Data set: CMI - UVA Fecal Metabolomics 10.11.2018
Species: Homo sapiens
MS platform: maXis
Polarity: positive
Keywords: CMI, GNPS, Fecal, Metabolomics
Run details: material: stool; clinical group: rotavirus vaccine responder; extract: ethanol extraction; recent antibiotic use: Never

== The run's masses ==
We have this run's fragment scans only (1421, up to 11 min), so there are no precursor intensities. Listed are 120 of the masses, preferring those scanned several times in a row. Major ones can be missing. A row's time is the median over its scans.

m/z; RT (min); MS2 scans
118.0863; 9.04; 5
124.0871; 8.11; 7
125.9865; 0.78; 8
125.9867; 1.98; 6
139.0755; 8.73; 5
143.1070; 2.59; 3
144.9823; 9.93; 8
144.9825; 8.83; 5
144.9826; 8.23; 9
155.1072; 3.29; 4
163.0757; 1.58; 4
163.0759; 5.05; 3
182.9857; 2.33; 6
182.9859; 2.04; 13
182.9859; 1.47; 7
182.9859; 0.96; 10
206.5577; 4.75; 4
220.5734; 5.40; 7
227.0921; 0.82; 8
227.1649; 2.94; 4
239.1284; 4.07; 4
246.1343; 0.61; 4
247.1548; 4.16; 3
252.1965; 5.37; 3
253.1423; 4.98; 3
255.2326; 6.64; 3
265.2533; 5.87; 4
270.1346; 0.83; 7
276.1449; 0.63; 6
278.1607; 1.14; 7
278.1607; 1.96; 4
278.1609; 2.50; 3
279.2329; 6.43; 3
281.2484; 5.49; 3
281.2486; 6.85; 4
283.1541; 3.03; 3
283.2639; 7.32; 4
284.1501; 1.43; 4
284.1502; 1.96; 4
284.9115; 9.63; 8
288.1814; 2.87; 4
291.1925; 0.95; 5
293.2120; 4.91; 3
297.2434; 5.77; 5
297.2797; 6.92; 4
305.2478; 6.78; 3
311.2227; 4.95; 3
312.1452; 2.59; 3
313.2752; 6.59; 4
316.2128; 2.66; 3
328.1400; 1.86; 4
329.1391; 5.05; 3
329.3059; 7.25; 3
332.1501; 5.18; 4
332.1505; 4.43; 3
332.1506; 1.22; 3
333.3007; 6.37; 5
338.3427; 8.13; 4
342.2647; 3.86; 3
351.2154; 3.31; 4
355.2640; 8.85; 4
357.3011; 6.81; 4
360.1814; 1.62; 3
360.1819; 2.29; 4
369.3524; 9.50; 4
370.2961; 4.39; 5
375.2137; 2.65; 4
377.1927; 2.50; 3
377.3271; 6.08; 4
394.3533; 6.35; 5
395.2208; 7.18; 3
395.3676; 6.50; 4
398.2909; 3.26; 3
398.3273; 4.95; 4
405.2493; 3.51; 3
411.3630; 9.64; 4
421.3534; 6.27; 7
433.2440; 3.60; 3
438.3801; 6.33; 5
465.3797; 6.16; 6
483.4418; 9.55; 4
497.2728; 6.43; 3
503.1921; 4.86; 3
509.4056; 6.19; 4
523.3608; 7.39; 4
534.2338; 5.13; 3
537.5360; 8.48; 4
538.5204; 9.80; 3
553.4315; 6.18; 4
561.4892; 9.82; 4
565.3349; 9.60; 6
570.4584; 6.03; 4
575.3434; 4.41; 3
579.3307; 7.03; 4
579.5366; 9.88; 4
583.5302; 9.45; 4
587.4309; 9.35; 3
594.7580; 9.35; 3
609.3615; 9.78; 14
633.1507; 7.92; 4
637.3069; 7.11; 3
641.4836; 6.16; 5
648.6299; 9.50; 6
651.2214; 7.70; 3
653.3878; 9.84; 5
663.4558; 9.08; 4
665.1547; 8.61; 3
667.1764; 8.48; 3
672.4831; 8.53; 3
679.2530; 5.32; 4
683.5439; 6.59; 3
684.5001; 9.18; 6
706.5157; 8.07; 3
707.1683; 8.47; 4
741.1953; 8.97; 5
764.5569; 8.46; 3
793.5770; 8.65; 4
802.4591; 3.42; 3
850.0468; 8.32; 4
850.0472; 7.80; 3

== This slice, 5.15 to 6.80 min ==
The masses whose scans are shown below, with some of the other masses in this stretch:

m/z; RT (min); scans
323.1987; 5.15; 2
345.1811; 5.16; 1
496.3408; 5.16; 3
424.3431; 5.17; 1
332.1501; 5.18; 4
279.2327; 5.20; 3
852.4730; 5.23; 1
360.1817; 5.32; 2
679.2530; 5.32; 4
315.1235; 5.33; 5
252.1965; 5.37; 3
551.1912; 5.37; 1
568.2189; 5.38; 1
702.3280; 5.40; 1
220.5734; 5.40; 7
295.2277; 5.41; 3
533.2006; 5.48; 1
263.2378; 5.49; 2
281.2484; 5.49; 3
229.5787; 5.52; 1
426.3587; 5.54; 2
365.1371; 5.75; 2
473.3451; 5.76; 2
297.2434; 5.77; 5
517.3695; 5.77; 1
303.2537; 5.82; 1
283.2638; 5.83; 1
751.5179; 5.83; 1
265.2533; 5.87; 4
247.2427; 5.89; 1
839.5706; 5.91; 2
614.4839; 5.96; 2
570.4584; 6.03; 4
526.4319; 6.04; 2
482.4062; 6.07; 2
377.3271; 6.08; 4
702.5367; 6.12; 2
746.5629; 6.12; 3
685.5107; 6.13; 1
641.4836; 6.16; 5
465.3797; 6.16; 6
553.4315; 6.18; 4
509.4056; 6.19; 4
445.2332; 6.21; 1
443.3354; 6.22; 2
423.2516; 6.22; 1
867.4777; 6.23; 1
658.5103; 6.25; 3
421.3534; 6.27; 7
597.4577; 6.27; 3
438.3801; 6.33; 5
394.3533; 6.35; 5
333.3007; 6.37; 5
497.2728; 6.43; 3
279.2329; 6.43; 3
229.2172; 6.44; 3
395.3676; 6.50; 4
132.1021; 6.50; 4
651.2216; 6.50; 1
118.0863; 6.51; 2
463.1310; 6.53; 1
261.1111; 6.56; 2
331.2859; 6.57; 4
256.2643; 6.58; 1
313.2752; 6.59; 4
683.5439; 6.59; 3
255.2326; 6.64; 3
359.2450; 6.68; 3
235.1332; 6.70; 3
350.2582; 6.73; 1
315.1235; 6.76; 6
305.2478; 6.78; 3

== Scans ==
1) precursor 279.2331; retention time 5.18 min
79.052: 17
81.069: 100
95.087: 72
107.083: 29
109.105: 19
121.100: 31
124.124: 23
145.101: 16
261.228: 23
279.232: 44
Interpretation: The ion is C18H31O2+.

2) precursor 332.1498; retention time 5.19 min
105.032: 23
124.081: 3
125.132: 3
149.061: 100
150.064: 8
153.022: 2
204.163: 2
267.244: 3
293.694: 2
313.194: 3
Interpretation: [M+NH4]+ of C18H18O5: Diethylene glycol dibenzoate, O=C(OCCOCCOC(=O)c1ccccc1)c1ccccc1. Confidence 0.91. Likely class: Benzene and substituted derivatives. This scan alone may not settle the call.
Possible structures for C18H18O5 [M+NH4]+ (probability):
- Diethylene glycol dibenzoate, O=C(OCCOCCOC(=O)c1ccccc1)c1ccccc1: 91%
- none of these: 9%
Assigned peaks:
- 149.061: C9H9O2+ (*CCOC(=O)c1ccccc1)

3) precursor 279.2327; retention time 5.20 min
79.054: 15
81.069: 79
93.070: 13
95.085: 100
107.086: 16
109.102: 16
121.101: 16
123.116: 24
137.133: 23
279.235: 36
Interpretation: Probably FA 18:3, C18H30O2, as [M+H]+. Confidence 0.79.
Assigned peaks:
- 279.235: C18H31O2+ precursor
- 137.133: C10H17+ (C8H14O2 lost)
- 123.116: C9H15+ (C9H16O2 lost)
- 121.101: C9H13+ (C9H18O2 lost)
- 109.102: C8H13+ (C10H18O2 lost)
- 107.086: C8H11+ (C10H20O2 lost)
- 95.085: C7H11+ (C11H20O2 lost)
- 93.070: C7H9+ (C11H22O2 lost)
- 81.069: C6H9+ (C12H22O2 lost)
- 79.054: C6H7+

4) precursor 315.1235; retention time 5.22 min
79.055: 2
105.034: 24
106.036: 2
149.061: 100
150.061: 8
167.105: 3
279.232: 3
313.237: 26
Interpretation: [M+H]+ of C18H18O5, probably Diethylene glycol dibenzoate, O=C(OCCOCCOC(=O)c1ccccc1)c1ccccc1. This scan alone may not settle the call. Confidence 0.87.
Possible structures for C18H18O5 [M+H]+ (probability):
- Diethylene glycol dibenzoate, O=C(OCCOCCOC(=O)c1ccccc1)c1ccccc1: 87%
- none of these: 13%
Assigned peaks:
- 149.061: C9H9O2+ (*CCOC(=O)c1ccccc1)
- 105.034: C7H5O+ benzoyl

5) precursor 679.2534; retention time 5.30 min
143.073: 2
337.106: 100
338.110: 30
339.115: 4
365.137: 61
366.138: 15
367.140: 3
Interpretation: Formula candidates: C27H43N4O14S+, score 0.09.

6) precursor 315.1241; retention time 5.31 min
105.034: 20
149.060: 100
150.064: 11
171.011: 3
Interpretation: [M+H]+ of C18H18O5; best candidate, uncertain: Diethylene glycol dibenzoate, O=C(OCCOCCOC(=O)c1ccccc1)c1ccccc1. Confidence 0.64. Likely class: Benzene and substituted derivatives. This scan alone may not settle the call.
Possible structures for C18H18O5 [M+H]+ (probability):
- Diethylene glycol dibenzoate, O=C(OCCOCCOC(=O)c1ccccc1)c1ccccc1: 64%
- none of these: 36%
Assigned peaks:
- 149.060: C9H9O2+ (C9H10O3 lost)
- 105.034: C7H5O+

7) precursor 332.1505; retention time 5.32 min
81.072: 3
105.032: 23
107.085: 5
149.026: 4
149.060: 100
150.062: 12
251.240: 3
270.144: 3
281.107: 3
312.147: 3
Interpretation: The ion is C18H22NO5+. This scan alone may not settle the call. Confidence 0.93.
Assigned peaks:
- 149.060: C9H9O2+ (C9H13NO3 lost)
- 107.085: C8H11+

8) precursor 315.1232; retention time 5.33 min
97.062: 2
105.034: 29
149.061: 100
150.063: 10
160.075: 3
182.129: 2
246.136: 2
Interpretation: [M+H]+ of C18H18O5; best candidate, uncertain: Diethylene glycol dibenzoate, O=C(OCCOCCOC(=O)c1ccccc1)c1ccccc1. Confidence 0.68. Likely class: Benzene and substituted derivatives. This scan alone may not settle the call.
Possible structures for C18H18O5 [M+H]+ (probability):
- Diethylene glycol dibenzoate, O=C(OCCOCCOC(=O)c1ccccc1)c1ccccc1: 68%
- none of these: 32%
Assigned peaks:
- 149.061: C9H9O2+ (C9H10O3 lost)
- 105.034: C7H5O+

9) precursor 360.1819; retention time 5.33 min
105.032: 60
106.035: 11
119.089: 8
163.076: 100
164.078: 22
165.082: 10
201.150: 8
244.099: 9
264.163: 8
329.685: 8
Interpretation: Tentative composition C20H26NO5+. Confidence 0.80. Likely class: Benzene and substituted derivatives.
Assigned peaks:
- 163.076: C10H11O2+ (C10H15NO3 lost)

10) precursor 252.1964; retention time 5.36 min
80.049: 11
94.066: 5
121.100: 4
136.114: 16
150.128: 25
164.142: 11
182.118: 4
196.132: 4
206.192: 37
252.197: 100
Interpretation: Tentative composition C15H26NO2+. This scan alone may not settle the call.

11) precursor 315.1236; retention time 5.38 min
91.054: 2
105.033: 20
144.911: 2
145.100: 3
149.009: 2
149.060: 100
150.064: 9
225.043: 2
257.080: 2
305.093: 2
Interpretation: [M+H]+ of C18H18O5; best candidate, uncertain: Diethylene glycol dibenzoate, O=C(OCCOCCOC(=O)c1ccccc1)c1ccccc1. Confidence 0.68. Likely class: Benzene and substituted derivatives. This scan alone may not settle the call.
Possible structures for C18H18O5 [M+H]+ (probability):
- Diethylene glycol dibenzoate, O=C(OCCOCCOC(=O)c1ccccc1)c1ccccc1: 68%
- none of these: 32%
Assigned peaks:
- 149.060: C9H9O2+ (C9H10O3 lost)
- 105.033: C7H5O+

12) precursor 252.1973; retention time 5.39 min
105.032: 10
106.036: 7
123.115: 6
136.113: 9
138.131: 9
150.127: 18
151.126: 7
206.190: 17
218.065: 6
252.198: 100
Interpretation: Tentative composition C15H26NO2+. This scan alone may not settle the call.

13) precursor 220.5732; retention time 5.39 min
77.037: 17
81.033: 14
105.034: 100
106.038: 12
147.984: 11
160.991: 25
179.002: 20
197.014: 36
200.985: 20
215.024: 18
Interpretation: No confident match or formula.

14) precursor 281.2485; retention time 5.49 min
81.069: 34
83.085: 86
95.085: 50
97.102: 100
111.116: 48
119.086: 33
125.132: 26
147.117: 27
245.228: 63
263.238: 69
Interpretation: Ion C18H33O2+, likely [M+H]+ of C18H32O2; structure open. Confidence 0.83. Likely class: Fatty Acyls.
Assigned peaks:
- 263.238: C18H31O+ (H2O lost)
- 147.117: C11H15+
- 125.132: C9H17+ (C9H16O2 lost)
- 119.086: C9H11+
- 111.116: C8H15+ (C10H18O2 lost)
- 97.102: C7H13+ (C11H20O2 lost)
- 95.085: C7H11+ (C11H22O2 lost)
- 81.069: C6H9+

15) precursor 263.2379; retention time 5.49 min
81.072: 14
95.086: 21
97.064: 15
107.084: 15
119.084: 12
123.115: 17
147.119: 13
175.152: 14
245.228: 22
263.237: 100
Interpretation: Elutes with scan 14, and the two masses fit one molecule, C18H32O2, as [M+H]+ there and [M+H-H2O]+ here. So this ion is probably C18H31O+.

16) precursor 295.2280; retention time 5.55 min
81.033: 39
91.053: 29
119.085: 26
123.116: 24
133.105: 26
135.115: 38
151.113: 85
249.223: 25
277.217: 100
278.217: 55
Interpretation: The ion is C18H31O3+. Some main peaks are unassigned, so the spectrum may be mixed.

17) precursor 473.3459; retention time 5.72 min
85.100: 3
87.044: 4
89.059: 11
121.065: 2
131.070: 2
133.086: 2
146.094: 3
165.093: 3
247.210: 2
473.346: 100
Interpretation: Tentative composition C24H50NaO7+. This scan alone may not settle the call. Confidence 0.73.
Possible structures for C24H50O7 [M+Na]+ (probability):
- Hexaethylene glycol monododecyl ether, CCCCCCCCCCCCOCCOCCOCCOCCOCCOCCO: 24%
- none of these: 76%
Assigned peaks:
- 473.346: C24H50NaO7+ precursor
- 131.070: C6H11O3+
- 121.065: C8H9O+
- 87.044: C4H7O2+

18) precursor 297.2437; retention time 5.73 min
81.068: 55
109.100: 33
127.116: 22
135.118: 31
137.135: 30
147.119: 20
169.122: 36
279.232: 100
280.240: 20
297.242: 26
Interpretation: The ion is C18H33O3+.

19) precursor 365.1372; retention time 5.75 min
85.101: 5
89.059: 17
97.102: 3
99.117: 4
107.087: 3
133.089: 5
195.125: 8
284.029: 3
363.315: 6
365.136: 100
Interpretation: The ion is C20H22NaO5+. This ion alone may not settle the call.

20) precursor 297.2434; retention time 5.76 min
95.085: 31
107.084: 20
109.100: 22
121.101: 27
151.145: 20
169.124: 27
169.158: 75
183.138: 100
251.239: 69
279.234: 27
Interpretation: The ion is C18H33O3+. This scan alone may not settle the call.

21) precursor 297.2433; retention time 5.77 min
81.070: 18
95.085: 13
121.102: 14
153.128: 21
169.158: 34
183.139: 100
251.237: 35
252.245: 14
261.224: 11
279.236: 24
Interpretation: Ion C18H33O3+, likely [M+H]+ of C18H32O3; structure open.

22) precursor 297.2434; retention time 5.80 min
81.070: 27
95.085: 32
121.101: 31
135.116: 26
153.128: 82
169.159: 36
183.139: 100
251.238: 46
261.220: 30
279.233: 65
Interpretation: Ion C18H33O3+, likely [M+H]+ of C18H32O3; structure open. Confidence 0.83.
Assigned peaks:
- 279.233: C18H31O2+ (H2O lost)
- 261.220: C18H29O+ (2 H2O lost)
- 251.238: C17H31O+ (CH2O2 lost)
- 169.159: C11H21O+ (C7H12O2 lost)
- 153.128: C10H17O+ (C8H16O2 lost)
- 135.116: C10H15+ (C8H18O3 lost)
- 121.101: C9H13+ (C9H20O3 lost)
- 95.085: C7H11+
- 81.070: C6H9+

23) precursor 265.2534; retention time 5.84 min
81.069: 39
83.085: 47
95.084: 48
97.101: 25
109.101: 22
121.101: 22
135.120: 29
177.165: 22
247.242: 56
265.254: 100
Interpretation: Ion C18H33O+, likely [M+H-H2O]+ of C18H34O2; structure open. Confidence 0.81. Likely class: Fatty Acyls.
Assigned peaks:
- 265.254: C18H33O+ precursor
- 247.242: C18H31+ (H2O lost)
- 177.165: C13H21+ (C5H12O lost)
- 121.101: C9H13+ (C9H20O lost)
- 109.101: C8H13+ (C10H20O lost)
- 97.101: C7H13+ (C11H20O lost)
- 83.085: C6H11+ (C12H22O lost)
- 81.069: C6H9+ (C12H24O lost)

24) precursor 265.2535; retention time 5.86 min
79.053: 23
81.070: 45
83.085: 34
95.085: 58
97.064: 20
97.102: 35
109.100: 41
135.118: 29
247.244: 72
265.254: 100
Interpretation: The ion is C18H33O+. Confidence 1.00. Likely class: Fatty Acyls.
Assigned peaks:
- 265.254: C18H33O+ precursor
- 135.118: C10H15+ (C8H18O lost)
- 109.100: C8H13+ (C10H20O lost)
- 97.102: C7H13+ (C11H20O lost)
- 97.064: C6H9O+ (C12H24 lost)
- 95.085: C7H11+ (C11H22O lost)
- 83.085: C6H11+ (C12H22O lost)
- 81.070: C6H9+ (C12H24O lost)

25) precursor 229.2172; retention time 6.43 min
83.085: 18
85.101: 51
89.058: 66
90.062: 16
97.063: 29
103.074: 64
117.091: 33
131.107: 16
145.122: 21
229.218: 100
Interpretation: Fragments with one fitting formula: 131.107 C7H15O2+, 85.101 C6H13+, 83.085 C6H11+.

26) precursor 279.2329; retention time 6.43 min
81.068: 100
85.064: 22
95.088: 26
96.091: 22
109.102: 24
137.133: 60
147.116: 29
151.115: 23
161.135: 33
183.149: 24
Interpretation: Fragments with one fitting formula: 137.133 C10H17+.

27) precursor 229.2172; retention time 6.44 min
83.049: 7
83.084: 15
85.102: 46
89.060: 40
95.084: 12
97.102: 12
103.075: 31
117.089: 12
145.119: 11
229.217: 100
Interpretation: Ion C14H29O2+, likely [M+H]+ of C14H28O2; structure open. Confidence 0.93. Likely class: Fatty Acyls. This scan alone may not settle the call.
Possible structures for C14H28O2 [M+H]+ (probability):
- Ethyl dodecanoate, CCCCCCCCCCCC(=O)OCC: 7%
- Myristic acid, CCCCCCCCCCCCCC(=O)O: 7%
- none of these: 86%
Assigned peaks:
- 229.217: C14H29O2+ precursor
- 103.075: C5H11O2+ (C9H18 lost)
- 97.102: C7H13+ (C7H16O2 lost)
- 85.102: C6H13+ (C8H16O2 lost)
- 83.049: C5H7O+

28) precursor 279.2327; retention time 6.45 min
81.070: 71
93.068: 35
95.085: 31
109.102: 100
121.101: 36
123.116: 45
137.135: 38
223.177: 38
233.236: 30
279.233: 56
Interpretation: The ion is C18H31O2+.

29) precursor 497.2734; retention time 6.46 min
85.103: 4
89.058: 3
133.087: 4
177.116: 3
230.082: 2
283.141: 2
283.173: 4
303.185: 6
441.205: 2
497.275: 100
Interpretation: The ion is C24H42NaO9+. This ion alone may not settle the call.

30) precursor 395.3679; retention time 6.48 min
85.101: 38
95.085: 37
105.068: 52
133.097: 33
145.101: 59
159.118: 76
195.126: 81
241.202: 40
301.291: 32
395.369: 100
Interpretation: The ion is C29H47+. This scan alone may not settle the call. Some main peaks are unassigned, so the spectrum may be mixed.

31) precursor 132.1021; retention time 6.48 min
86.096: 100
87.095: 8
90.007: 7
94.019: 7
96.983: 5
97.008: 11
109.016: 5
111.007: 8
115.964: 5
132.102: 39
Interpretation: Tentatively Leucine, CC(C)CC(N)C(=O)O or a related isomer (C6H13NO2, [M+H]+). Confidence 0.51. Likely class: Carboxylic acids and derivatives.
Assigned peaks:
- 132.102: C6H14NO2+ precursor
- 86.096: C5H12N+ (CH2O2 lost)

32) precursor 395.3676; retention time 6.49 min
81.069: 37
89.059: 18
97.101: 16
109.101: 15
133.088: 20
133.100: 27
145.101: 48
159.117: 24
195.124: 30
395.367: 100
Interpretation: Tentative composition C29H47+. This scan alone may not settle the call.

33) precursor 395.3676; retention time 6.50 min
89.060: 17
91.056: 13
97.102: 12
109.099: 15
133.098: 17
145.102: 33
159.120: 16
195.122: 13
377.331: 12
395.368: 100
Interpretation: The ion is C29H47+.

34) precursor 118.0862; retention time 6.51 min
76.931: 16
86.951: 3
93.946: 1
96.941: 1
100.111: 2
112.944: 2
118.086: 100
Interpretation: Tentative composition C5H12NO2+.

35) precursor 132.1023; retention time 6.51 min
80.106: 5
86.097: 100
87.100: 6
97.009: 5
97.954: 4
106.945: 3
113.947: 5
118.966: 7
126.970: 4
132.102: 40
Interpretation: Ion C6H14NO2+, likely [M+H]+ of C6H13NO2; structure open. Confidence 0.93. Likely class: Carboxylic acids and derivatives. This scan alone may not settle the call.
Possible structures for C6H13NO2 [M+H]+ (probability):
- Leucine, CC(C)CC(N)C(=O)O: 47%
- Isoleucine, CCC(C)C(N)C(=O)O: 6%
- none of these: 47%
Assigned peaks:
- 132.102: C6H14NO2+ precursor
- 86.097: C5H12N+ (CH2O2 lost)

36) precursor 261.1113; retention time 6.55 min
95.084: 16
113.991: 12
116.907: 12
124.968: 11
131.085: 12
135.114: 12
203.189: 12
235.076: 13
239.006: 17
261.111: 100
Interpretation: Tentative composition C13H18NaO4+. This scan alone may not settle the call.

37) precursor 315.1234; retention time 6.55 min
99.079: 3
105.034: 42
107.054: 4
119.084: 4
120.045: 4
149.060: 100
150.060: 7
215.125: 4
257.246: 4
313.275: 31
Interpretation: Tentatively Diethylene glycol dibenzoate, O=C(OCCOCCOC(=O)c1ccccc1)c1ccccc1 or a related isomer (C18H18O5, [M+H]+). This scan alone may not settle the call. Confidence 0.69.
Possible structures for C18H18O5 [M+H]+ (probability):
- Diethylene glycol dibenzoate, O=C(OCCOCCOC(=O)c1ccccc1)c1ccccc1: 35%
- none of these: 65%
Assigned peaks:
- 149.060: C9H9O2+ (C9H10O3 lost)
- 105.034: C7H5O+

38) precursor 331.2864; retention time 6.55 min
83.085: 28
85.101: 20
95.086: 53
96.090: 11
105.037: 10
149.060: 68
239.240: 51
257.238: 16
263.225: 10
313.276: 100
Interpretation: The ion is C19H39O4+. This scan alone may not settle the call.

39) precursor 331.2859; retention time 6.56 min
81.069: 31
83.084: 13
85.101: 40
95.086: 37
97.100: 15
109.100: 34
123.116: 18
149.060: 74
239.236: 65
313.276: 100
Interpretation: The ion is C19H39O4+. This scan alone may not settle the call.

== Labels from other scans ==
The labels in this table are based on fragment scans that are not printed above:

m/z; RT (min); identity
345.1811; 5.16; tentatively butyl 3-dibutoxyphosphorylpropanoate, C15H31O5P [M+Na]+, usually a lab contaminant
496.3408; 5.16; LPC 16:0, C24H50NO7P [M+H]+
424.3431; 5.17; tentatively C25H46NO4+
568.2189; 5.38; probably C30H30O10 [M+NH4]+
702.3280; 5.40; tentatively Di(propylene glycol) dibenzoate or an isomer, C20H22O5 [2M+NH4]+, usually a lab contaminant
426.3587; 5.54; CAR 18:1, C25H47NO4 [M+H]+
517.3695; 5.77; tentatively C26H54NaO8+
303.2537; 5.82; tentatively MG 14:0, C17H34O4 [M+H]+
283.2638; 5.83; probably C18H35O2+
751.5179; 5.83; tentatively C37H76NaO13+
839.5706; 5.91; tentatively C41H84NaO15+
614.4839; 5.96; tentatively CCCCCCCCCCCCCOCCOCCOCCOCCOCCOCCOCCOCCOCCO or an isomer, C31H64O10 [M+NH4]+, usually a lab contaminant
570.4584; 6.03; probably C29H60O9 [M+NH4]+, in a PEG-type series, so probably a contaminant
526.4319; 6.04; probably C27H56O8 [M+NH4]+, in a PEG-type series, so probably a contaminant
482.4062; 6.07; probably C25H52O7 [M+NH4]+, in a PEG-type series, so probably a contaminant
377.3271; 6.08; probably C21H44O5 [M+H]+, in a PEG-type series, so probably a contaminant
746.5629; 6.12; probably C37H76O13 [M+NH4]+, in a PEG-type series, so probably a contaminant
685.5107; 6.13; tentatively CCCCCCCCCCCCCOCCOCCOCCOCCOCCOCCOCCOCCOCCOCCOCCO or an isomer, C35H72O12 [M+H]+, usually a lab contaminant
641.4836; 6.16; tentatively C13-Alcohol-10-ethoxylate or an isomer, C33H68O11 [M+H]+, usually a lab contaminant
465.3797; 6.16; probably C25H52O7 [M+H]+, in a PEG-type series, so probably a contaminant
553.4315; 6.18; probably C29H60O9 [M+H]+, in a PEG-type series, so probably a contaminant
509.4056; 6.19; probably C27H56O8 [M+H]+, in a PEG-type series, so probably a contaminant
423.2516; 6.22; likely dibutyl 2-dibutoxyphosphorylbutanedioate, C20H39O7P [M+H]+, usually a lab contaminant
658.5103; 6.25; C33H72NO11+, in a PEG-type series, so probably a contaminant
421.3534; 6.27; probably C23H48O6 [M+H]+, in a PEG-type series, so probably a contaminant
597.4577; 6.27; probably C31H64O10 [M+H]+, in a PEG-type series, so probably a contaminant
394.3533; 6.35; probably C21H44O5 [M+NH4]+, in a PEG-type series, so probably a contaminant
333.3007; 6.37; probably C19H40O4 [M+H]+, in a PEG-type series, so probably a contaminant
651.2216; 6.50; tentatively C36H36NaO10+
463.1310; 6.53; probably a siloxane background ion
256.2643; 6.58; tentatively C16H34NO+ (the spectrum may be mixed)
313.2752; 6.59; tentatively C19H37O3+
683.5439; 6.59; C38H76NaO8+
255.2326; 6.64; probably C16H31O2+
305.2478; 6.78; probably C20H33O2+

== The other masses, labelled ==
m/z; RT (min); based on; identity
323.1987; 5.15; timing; probably [M+H]+ of the molecule that gives 345.1811 (tentatively butyl 3-dibutoxyphosphorylpropanoate), usually a lab contaminant
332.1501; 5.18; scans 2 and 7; likely Diethylene glycol dibenzoate, C18H18O5 [M+NH4]+, usually a lab contaminant
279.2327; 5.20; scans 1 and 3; likely FA 18:3, C18H30O2 [M+H]+
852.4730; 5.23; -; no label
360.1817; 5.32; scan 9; tentatively C20H26NO5+
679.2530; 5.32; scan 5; no label
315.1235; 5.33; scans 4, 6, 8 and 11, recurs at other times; likely Diethylene glycol dibenzoate, C18H18O5 [M+H]+, usually a lab contaminant (perhaps background, or a peak's tail)
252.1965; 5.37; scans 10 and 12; tentatively C15H26NO2+
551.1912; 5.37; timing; probably [M+H]+ of the molecule that gives 568.2189 (C30H30O10)
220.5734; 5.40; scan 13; no label
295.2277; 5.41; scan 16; probably C18H31O3+ (the spectrum may be mixed)
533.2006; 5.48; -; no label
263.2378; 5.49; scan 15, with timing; probably [M+H-H2O]+ of the molecule that gives 281.2484 (C18H32O2)
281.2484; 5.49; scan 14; probably C18H32O2 [M+H]+
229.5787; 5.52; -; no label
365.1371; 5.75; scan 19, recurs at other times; probably C20H22NaO5+ (perhaps background, or a peak's tail)
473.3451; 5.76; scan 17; tentatively C24H50NaO7+
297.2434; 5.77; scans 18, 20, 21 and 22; probably C18H32O3 [M+H]+
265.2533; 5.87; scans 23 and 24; probably C18H34O2 [M+H-H2O]+
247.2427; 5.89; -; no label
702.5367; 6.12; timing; probably [M+NH4]+ of the molecule that gives 685.5107 (C35H72O12), usually a lab contaminant
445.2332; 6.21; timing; probably [M+Na]+ of the molecule that gives 423.2516 (likely dibutyl 2-dibutoxyphosphorylbutanedioate), usually a lab contaminant
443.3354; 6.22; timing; probably [M+Na]+ of the molecule that gives 421.3534 (C23H48O6), in a PEG-type series, so probably a contaminant
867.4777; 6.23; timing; probably [2M+Na]+ of the molecule that gives 423.2516 (likely dibutyl 2-dibutoxyphosphorylbutanedioate), usually a lab contaminant
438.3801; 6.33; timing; probably [M+NH4]+ of the molecule that gives 421.3534 (C23H48O6), in a PEG-type series, so probably a contaminant
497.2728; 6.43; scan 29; probably C24H42NaO9+
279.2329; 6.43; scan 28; probably C18H31O2+
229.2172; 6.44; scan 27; probably C14H28O2 [M+H]+
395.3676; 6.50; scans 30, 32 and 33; probably C29H47+ (the spectrum may be mixed)
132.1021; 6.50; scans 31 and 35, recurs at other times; tentatively Leucine or an isomer, C6H13NO2 [M+H]+ (perhaps background, or a peak's tail)
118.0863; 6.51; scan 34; tentatively C5H12NO2+
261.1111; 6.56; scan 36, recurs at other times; tentatively C13H18NaO4+ (perhaps background, or a peak's tail)
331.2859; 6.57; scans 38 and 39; probably C19H39O4+
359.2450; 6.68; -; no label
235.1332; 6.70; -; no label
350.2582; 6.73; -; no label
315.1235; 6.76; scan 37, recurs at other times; tentatively Diethylene glycol dibenzoate or an isomer, C18H18O5 [M+H]+, usually a lab contaminant (perhaps background, or a peak's tail)

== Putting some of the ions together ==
- At 5.16 min, 2 masses probably come from one molecule, tentatively butyl 3-dibutoxyphosphorylpropanoate (C15H31O5P), usually a lab contaminant: 345.1811 [M+Na]+ and 323.1987 [M+H]+.
- At 5.38 min, 2 masses probably come from one molecule, C30H30O10: 568.2189 [M+NH4]+ and 551.1912 [M+H]+.
- At 5.49 min, 2 masses probably come from one molecule, C18H32O2: 281.2484 [M+H]+ and 263.2378 [M+H-H2O]+.
- At 6.13 min, 2 masses probably come from one molecule, tentatively CCCCCCCCCCCCCOCCOCCOCCOCCOCCOCCOCCOCCOCCOCCOCCO or an isomer (C35H72O12), usually a lab contaminant: 685.5107 [M+H]+ and 702.5367 [M+NH4]+.
- At 6.22 min, 3 masses probably come from one molecule, likely dibutyl 2-dibutoxyphosphorylbutanedioate (C20H39O7P), usually a lab contaminant: 423.2516 [M+H]+, 445.2332 [M+Na]+ and 867.4777 [2M+Na]+.
- At 6.27 min, 3 masses probably come from one molecule, C23H48O6, in a PEG-type series, so probably a contaminant: 421.3534 [M+H]+, 443.3354 [M+Na]+ and 438.3801 [M+NH4]+.